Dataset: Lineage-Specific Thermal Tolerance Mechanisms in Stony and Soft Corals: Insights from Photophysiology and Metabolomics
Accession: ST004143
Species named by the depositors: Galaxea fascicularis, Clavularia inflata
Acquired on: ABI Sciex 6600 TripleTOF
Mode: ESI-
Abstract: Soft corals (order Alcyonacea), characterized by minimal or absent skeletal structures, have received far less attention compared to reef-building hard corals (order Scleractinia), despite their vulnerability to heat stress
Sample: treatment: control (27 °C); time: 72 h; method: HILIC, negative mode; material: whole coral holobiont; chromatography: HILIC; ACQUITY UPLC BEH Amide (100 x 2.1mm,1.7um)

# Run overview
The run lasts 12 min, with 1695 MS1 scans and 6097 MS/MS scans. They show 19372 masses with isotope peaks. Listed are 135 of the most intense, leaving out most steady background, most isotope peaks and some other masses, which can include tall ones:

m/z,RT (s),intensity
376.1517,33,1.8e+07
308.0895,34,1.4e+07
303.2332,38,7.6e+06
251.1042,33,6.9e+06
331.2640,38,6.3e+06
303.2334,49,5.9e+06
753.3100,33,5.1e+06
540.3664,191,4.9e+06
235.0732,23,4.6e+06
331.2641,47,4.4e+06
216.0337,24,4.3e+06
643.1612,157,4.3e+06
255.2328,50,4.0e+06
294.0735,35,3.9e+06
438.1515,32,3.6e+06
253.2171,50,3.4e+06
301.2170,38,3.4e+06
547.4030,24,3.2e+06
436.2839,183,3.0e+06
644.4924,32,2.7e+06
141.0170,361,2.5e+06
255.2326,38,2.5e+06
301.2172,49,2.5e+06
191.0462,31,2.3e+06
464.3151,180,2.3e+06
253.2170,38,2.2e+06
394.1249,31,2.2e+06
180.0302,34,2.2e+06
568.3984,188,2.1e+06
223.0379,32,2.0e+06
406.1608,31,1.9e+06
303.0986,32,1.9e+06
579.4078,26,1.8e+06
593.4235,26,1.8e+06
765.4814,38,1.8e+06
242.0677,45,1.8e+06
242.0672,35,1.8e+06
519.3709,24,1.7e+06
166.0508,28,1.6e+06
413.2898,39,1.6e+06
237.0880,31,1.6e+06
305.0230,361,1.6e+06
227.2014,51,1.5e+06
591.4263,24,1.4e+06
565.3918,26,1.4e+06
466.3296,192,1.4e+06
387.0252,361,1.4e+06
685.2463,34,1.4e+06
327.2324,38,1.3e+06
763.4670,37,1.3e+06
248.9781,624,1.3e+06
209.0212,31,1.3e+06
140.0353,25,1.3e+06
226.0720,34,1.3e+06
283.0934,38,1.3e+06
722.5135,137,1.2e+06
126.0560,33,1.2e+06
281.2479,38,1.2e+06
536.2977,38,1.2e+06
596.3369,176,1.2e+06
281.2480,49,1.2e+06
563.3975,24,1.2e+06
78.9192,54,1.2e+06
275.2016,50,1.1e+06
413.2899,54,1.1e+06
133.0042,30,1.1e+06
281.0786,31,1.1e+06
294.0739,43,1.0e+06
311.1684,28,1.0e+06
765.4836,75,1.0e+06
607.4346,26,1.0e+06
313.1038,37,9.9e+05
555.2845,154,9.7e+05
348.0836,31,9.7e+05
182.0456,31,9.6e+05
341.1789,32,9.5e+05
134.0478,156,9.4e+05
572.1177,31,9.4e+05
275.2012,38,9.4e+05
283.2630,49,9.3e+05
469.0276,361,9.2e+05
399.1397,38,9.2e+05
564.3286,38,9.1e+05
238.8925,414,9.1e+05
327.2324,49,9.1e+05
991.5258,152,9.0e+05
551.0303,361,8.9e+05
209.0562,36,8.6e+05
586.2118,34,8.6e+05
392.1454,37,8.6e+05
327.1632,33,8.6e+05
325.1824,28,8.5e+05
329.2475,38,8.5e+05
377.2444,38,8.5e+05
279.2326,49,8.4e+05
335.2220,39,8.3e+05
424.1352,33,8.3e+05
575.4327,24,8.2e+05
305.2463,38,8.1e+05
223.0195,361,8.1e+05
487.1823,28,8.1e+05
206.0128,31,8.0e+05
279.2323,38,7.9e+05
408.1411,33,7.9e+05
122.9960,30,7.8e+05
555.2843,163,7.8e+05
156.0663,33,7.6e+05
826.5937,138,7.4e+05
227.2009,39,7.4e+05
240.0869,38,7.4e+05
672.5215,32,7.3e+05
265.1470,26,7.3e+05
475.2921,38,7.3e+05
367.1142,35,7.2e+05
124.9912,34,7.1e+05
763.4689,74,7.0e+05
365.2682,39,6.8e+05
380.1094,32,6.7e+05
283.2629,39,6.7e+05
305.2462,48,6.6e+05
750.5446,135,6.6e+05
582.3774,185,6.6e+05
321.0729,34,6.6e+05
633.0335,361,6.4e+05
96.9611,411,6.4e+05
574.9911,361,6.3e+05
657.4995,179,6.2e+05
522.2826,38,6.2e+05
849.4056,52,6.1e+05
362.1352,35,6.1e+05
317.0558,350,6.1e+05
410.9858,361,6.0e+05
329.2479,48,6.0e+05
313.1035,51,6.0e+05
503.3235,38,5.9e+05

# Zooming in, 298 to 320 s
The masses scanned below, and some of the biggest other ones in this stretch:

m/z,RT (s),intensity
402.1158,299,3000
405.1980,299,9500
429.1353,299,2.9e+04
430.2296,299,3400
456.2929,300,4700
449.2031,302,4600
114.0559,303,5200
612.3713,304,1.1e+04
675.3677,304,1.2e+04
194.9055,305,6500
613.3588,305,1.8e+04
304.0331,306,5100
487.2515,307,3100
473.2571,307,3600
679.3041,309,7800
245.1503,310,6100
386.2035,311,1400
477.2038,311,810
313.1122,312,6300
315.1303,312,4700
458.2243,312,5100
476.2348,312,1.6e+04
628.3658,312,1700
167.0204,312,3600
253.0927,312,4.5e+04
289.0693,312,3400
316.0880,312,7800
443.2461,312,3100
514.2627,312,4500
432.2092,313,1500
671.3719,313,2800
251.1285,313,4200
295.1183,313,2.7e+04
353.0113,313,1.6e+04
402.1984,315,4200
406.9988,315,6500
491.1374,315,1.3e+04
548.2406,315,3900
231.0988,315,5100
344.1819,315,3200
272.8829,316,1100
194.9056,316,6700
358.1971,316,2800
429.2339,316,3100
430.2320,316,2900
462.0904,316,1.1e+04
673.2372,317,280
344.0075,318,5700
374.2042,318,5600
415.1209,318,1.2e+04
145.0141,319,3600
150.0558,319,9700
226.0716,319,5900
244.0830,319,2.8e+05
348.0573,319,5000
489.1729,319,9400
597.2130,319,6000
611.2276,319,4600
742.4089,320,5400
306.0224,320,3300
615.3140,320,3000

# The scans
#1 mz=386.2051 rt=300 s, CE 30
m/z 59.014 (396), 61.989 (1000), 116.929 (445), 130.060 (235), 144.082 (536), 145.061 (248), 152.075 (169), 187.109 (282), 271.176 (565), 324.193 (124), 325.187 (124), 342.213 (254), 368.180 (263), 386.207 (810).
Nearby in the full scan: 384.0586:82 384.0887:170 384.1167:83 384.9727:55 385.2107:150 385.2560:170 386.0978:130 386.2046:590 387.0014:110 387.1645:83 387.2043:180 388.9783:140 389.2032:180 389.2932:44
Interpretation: Neutral losses: CO2 to 342.213. Small ions: 59.014 C2H3O2-. Formula: undetermined. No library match.

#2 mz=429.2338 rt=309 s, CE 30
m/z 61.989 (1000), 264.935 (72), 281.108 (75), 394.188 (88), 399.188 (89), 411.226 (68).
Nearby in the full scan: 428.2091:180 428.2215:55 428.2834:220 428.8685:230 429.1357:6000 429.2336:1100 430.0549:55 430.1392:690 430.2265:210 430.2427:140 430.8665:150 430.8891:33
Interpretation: Formula candidates: C19H33N4O7-, score 0.32. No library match. The spectrum may be mixed.

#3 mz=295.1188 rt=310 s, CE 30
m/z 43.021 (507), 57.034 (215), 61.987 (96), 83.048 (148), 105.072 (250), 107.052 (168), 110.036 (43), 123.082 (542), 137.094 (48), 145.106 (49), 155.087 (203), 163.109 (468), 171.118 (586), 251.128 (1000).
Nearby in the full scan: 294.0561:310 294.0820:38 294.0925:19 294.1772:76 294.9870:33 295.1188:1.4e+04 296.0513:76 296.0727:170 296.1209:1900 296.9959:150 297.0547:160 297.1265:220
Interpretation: Ion C15H19O6-, likely [M-H]- of C15H20O6; structure open.
Assigned peaks: 43.021 = C2H3O-; 57.034 = C3H5O-; 105.072 = C8H9-; 123.082 = C8H11O-; 155.087 = C12H11-; 171.118 = C13H15-; 251.128 = C14H19O4- loss of CO2
Candidates for C15H20O6 [M-H]-, with the chance of each: CC(C=CC1(O)C2(C)CC(O)CC1(C)C(=O)O2)=CC(=O)O 0.16; other 0.84

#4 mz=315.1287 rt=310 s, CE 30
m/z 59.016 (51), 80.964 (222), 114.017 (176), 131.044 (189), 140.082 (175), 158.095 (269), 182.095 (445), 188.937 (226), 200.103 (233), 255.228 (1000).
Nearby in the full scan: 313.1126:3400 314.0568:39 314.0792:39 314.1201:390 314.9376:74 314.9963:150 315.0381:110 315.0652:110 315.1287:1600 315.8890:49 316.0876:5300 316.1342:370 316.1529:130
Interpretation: Best ion formula, uncertain: C12H19N4O6-.

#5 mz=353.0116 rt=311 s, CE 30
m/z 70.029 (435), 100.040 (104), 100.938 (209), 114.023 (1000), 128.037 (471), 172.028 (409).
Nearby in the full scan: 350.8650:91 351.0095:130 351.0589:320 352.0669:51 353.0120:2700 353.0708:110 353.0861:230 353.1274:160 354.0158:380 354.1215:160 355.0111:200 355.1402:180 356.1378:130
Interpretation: Ion C10H13N2O8S2-, likely [M-H]- of C10H14N2O8S2; structure open.
Assigned peaks: 70.029 = C3H4NO-; 100.040 = C4H6NO2-; 128.037 = C5H6NO3-

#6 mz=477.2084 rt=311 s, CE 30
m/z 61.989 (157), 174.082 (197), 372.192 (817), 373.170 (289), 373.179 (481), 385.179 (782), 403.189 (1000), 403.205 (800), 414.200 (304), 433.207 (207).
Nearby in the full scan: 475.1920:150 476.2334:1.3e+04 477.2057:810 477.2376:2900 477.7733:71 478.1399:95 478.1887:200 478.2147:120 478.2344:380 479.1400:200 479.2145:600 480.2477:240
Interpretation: Neutral losses: C2H2O3 to 403.205. Formula candidates: C20H33N2O11-, score 0.17. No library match. The spectrum may be mixed.

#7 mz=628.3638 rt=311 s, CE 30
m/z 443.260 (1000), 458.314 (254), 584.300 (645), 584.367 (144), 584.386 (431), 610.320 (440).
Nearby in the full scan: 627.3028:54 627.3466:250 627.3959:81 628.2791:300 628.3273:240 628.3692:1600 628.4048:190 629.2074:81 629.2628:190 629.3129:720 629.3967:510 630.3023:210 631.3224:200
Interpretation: Formula candidates: C32H55NO9P-, score 0.19. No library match.

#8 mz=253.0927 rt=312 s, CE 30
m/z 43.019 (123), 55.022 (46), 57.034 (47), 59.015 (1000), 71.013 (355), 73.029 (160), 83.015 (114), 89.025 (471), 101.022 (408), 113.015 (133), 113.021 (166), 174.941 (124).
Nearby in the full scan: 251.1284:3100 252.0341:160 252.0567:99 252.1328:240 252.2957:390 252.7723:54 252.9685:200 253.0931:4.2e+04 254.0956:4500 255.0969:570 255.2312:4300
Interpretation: Tentatively OCC(O)COC1OC(CO)C(O)C(O)C1O or a related isomer (C9H18O8, [M-H]-).
Assigned peaks: 43.019 = C2H3O-; 57.034 = C3H5O-; 59.015 = C2H3O2-; 71.013 = C3H3O2-; 73.029 = C3H5O2-; 83.015 = C4H3O2-; 89.025 = C3H5O3-

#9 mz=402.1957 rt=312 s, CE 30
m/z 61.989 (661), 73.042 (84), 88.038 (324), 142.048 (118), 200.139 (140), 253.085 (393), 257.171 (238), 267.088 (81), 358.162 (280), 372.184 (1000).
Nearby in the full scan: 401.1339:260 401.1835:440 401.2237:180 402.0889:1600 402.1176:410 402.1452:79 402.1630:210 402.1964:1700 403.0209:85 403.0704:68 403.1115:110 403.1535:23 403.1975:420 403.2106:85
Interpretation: Neutral losses: CH2O to 372.184. Small ions: 73.042 C2H5N2O-. Formula: undetermined. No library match. The spectrum may be mixed.

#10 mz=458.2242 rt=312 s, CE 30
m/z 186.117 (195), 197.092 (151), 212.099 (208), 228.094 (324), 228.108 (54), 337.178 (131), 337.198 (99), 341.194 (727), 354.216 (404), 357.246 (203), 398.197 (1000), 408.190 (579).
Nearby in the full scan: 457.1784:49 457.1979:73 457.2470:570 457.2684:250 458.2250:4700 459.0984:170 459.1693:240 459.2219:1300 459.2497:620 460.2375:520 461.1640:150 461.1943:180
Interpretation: Formula: undetermined. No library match.

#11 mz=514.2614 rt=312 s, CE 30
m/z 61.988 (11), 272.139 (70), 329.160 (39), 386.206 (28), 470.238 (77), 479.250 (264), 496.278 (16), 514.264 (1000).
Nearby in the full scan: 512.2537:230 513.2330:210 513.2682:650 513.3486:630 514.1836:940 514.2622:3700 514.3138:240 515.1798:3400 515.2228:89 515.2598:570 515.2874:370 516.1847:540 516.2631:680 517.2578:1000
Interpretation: Formula candidates: C25H40NO10-, score 0.18. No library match.

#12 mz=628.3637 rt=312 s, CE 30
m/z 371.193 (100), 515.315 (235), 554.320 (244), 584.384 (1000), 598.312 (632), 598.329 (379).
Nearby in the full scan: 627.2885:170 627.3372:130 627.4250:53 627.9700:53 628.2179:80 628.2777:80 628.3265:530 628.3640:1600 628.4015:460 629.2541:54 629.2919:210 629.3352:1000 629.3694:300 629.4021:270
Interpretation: Formula candidates: C32H55NO9P-, score 0.21. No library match.

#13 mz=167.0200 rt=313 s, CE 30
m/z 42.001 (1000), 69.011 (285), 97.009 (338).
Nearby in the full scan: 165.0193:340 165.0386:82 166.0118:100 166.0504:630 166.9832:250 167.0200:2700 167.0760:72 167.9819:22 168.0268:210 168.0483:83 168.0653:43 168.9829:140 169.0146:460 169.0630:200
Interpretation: [M-H]- of C5H4N4O3, probably Uric acid, O=c1[nH]c(=O)c2[nH]c(O)nc2[nH]1. Much of the strong signal is not assigned to this ion.

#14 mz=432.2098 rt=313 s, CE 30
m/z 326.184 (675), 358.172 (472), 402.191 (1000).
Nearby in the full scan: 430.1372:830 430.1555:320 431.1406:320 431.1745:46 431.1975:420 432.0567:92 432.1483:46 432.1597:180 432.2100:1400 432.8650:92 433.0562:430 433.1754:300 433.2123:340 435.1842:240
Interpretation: Best ion formula, uncertain: C17H30N5O8-. This ion alone may not settle the call.
Assigned peaks: 358.172 = C14H24N5O6- loss of C3H6O2

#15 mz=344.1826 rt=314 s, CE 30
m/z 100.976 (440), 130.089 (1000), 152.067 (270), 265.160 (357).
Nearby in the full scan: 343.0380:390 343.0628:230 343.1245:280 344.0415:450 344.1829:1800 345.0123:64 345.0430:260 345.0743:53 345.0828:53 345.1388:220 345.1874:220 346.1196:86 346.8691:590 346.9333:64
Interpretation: Ion C15H26N3O6-, likely [M-H]- of C15H27N3O6; structure open. A better scan would help confirm this.
Assigned peaks: 130.089 = C6H12NO2-; 152.067 = C3H10N3O4-
Candidates for C15H27N3O6 [M-H]-, with the chance of each: Asp-Val-Leu, CC(C)CC(NC(=O)C(NC(=O)C(N)CC(=O)O)C(C)C)C(=O)O 0.09; Asp-Val-Ile, CCC(C)C(NC(=O)C(NC(=O)C(N)CC(=O)O)C(C)C)C(=O)O 0.06; other 0.85

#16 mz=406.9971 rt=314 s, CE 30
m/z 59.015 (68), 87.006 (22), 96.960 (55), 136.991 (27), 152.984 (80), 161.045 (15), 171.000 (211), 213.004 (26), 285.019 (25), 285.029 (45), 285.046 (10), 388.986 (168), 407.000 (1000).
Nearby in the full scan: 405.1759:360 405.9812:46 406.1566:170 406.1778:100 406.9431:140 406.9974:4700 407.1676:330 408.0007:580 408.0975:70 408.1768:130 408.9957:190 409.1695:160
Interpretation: Neutral losses: H2O to 388.986. Small ions: 59.015 C2H3O2-. Formula: undetermined. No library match.

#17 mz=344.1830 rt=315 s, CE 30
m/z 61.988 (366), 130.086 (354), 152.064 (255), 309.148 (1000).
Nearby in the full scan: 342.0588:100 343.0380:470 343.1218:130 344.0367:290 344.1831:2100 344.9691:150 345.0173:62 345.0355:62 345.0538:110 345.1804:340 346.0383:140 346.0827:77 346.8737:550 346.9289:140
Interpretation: Ion formula C15H26N3O6-; adduct and structure open. A better scan would help confirm this.
Assigned peaks: 130.086 = C6H12NO2-; 309.148 = C15H21N2O5- loss of H2O + NH3

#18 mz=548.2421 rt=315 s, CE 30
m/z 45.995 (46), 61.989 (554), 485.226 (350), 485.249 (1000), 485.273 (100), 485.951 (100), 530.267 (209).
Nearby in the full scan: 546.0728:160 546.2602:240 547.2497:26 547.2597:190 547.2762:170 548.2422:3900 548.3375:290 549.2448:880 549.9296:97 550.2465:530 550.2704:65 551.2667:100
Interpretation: Formula candidates: C35H34NO5-, score 0.42; C28H39NO8P-, score 0.27. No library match.

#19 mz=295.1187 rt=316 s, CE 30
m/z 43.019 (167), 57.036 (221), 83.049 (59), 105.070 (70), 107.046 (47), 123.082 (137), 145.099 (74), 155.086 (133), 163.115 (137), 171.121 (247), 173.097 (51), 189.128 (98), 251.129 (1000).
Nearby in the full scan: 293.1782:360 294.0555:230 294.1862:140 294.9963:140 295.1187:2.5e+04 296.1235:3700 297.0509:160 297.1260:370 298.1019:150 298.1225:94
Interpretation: Ion C15H19O6-, likely [M-H]- of C15H20O6; structure open.
Assigned peaks: 43.019 = C2H3O-; 57.036 = C3H5O-; 83.049 = C5H7O-; 105.070 = C8H9-; 123.082 = C8H11O-; 155.086 = C12H11-; 163.115 = C11H15O-; 173.097 = C12H13O-; 189.128 = C13H17O-; 251.129 = C14H19O4- loss of CO2
Candidates for C15H20O6 [M-H]-, with the chance of each: CC(C=CC1(O)C2(C)CC(O)CC1(C)C(=O)O2)=CC(=O)O 0.16; other 0.84

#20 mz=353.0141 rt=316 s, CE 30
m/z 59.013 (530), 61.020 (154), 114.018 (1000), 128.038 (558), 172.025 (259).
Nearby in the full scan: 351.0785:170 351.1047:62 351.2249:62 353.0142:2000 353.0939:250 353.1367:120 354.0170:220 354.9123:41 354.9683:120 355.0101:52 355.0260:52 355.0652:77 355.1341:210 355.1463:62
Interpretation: Ion C10H13N2O8S2-, likely [M-H]- of C10H14N2O8S2; structure open. A better scan would help confirm this.
Assigned peaks: 59.013 = C2H3O2-; 114.018 = C4H4NO3-

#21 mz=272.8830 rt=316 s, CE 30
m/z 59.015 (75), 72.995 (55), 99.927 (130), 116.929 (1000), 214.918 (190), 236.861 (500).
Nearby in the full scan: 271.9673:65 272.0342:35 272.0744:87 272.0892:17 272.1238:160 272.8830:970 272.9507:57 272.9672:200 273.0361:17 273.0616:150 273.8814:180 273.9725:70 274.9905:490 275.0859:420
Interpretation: Neutral losses: 2 H2O to 236.861. Small ions: 59.015 C2H3O2-. Formula: undetermined. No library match.

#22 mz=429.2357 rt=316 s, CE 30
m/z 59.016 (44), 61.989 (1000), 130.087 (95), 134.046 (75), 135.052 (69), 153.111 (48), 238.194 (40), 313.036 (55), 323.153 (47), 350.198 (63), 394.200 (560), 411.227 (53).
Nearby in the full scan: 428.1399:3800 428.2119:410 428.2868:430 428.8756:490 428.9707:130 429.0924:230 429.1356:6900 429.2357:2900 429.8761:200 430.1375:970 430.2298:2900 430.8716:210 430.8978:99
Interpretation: Neutral losses: H2O + NH3 to 394.200. Formula candidates: C19H33N4O7-, score 0.12. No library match. The spectrum may be mixed.

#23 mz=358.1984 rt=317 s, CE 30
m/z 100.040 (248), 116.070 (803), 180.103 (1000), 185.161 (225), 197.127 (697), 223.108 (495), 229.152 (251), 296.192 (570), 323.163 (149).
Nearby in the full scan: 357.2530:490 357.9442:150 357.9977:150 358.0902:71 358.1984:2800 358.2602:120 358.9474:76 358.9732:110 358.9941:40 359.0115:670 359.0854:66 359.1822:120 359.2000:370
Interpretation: Tentatively Glu-Val-Leu, CC(C)CC(NC(=O)C(NC(=O)C(N)CCC(=O)O)C(C)C)C(=O)O or a related isomer (C16H29N3O6, [M-H]-). A better scan would help confirm this.
Assigned peaks: 100.040 = C4H6NO2-; 116.070 = C5H10NO2-; 180.103 = C10H14NO2-; 197.127 = C10H17N2O2-; 223.108 = C11H15N2O3-; 323.163 = C16H23N2O5- loss of H2O + NH3
Candidates for C16H29N3O6 [M-H]-, with the chance of each: Glu-Val-Leu, CC(C)CC(NC(=O)C(NC(=O)C(N)CCC(=O)O)C(C)C)C(=O)O 0.09; Glu-Val-Ile, CCC(C)C(NC(=O)C(NC(=O)C(N)CCC(=O)O)C(C)C)C(=O)O 0.07; other 0.84

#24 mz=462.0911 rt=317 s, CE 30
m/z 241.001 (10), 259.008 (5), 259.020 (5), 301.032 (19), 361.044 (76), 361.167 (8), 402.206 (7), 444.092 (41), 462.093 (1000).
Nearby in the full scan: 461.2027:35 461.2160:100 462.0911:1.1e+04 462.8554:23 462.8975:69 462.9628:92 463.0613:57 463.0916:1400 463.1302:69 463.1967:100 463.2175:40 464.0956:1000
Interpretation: Best ion formula, uncertain: C14H24NO14S-. A better scan would help confirm this.

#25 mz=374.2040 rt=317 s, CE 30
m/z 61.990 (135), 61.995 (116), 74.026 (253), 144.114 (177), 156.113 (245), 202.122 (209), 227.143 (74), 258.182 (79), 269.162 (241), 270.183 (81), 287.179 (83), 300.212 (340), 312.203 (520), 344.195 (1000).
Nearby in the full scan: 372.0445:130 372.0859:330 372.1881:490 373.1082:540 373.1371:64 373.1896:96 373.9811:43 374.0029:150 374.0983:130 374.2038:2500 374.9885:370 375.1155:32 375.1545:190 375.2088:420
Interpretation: Neutral losses: CH2O to 344.195. Small ions: 74.026 C2H4NO2-. Formula: undetermined. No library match.

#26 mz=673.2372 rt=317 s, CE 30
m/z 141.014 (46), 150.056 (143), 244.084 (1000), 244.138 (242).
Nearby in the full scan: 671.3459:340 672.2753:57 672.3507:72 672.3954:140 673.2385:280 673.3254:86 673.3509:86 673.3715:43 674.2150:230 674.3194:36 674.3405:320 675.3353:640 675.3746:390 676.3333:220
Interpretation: Best ion formula, uncertain: C25H41N2O19-. A better scan would help confirm this.
Assigned peaks: 150.056 = C8H8NO2-; 244.084 = C10H14NO6-

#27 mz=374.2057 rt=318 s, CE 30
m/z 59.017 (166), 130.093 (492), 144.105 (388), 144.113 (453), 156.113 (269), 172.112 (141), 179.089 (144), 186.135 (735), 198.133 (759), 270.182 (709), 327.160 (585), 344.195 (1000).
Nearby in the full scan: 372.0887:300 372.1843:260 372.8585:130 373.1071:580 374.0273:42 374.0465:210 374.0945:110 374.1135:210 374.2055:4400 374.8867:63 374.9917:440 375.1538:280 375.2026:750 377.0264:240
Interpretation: Neutral losses: CH2O to 344.195. Small ions: 144.105 C7H14NO2-. Formula: undetermined. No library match.

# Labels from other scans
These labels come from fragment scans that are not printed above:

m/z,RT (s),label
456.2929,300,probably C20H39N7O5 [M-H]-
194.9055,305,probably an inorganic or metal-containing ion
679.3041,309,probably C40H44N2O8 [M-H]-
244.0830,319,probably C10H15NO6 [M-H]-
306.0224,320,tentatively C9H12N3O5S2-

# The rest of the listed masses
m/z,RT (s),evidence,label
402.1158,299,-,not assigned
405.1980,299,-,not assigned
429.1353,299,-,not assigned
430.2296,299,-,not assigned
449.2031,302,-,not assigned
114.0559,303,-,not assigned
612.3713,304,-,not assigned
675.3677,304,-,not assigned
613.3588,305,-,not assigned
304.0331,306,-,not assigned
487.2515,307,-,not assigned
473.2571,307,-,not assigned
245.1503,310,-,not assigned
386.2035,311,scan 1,not assigned
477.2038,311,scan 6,not assigned
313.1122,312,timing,probably [M+CH3COO]- of the molecule that gives 253.0927 (tentatively OCC(O)COC1OC(CO)C(O)C(O)C1O or an isomer)
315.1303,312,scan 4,tentatively C12H19N4O6-
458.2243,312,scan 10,not assigned
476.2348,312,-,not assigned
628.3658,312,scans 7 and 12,not assigned
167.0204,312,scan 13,"likely Uric acid, C5H4N4O3 [M-H]- (the spectrum may be mixed)"
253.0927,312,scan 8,"tentatively OCC(O)COC1OC(CO)C(O)C(O)C1O or an isomer, C9H18O8 [M-H]-"
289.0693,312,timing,probably [M+Cl]- of the molecule that gives 253.0927 (tentatively OCC(O)COC1OC(CO)C(O)C(O)C1O or an isomer)
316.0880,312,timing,probably [M+NO3]- of the molecule that gives 253.0927 (tentatively OCC(O)COC1OC(CO)C(O)C(O)C1O or an isomer)
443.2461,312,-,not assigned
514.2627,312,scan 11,not assigned
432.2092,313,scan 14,tentatively C17H30N5O8-
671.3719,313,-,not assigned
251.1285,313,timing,probably an in-source fragment of the molecule that gives 295.1183 (C15H20O6)
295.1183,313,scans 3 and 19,probably C15H20O6 [M-H]-
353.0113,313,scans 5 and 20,probably C10H14N2O8S2 [M-H]-
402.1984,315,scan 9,not assigned
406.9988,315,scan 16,not assigned
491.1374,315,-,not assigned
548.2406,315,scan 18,not assigned
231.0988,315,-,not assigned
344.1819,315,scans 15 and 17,probably C15H27N3O6 [M-H]-
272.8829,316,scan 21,not assigned
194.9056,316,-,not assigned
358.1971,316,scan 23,"tentatively Glu-Val-Leu or an isomer, C16H29N3O6 [M-H]-"
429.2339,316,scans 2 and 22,not assigned
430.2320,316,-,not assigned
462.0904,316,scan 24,tentatively C14H24NO14S-
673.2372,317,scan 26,tentatively C25H41N2O19-
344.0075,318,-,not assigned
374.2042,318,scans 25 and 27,not assigned
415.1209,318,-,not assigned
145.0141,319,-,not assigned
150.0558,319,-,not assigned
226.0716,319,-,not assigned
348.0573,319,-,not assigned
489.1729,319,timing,probably [2M-H]- of the molecule that gives 244.0830 (C10H15NO6)
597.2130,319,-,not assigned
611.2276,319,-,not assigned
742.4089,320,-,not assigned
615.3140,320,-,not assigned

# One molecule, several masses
- At 312 s, 4 masses probably come from one molecule, tentatively OCC(O)COC1OC(CO)C(O)C(O)C1O or an isomer (C9H18O8): 253.0927 [M-H]-, 313.1122 [M+CH3COO]-, 289.0693 [M+Cl]- and 316.0880 [M+NO3]-.
- At 313 s, 2 masses probably come from one molecule, C15H20O6: 295.1183 [M-H]- and 251.1285 fragment.
- At 319 s, 2 masses probably come from one molecule, C10H15NO6: 244.0830 [M-H]- and 489.1729 [2M-H]-.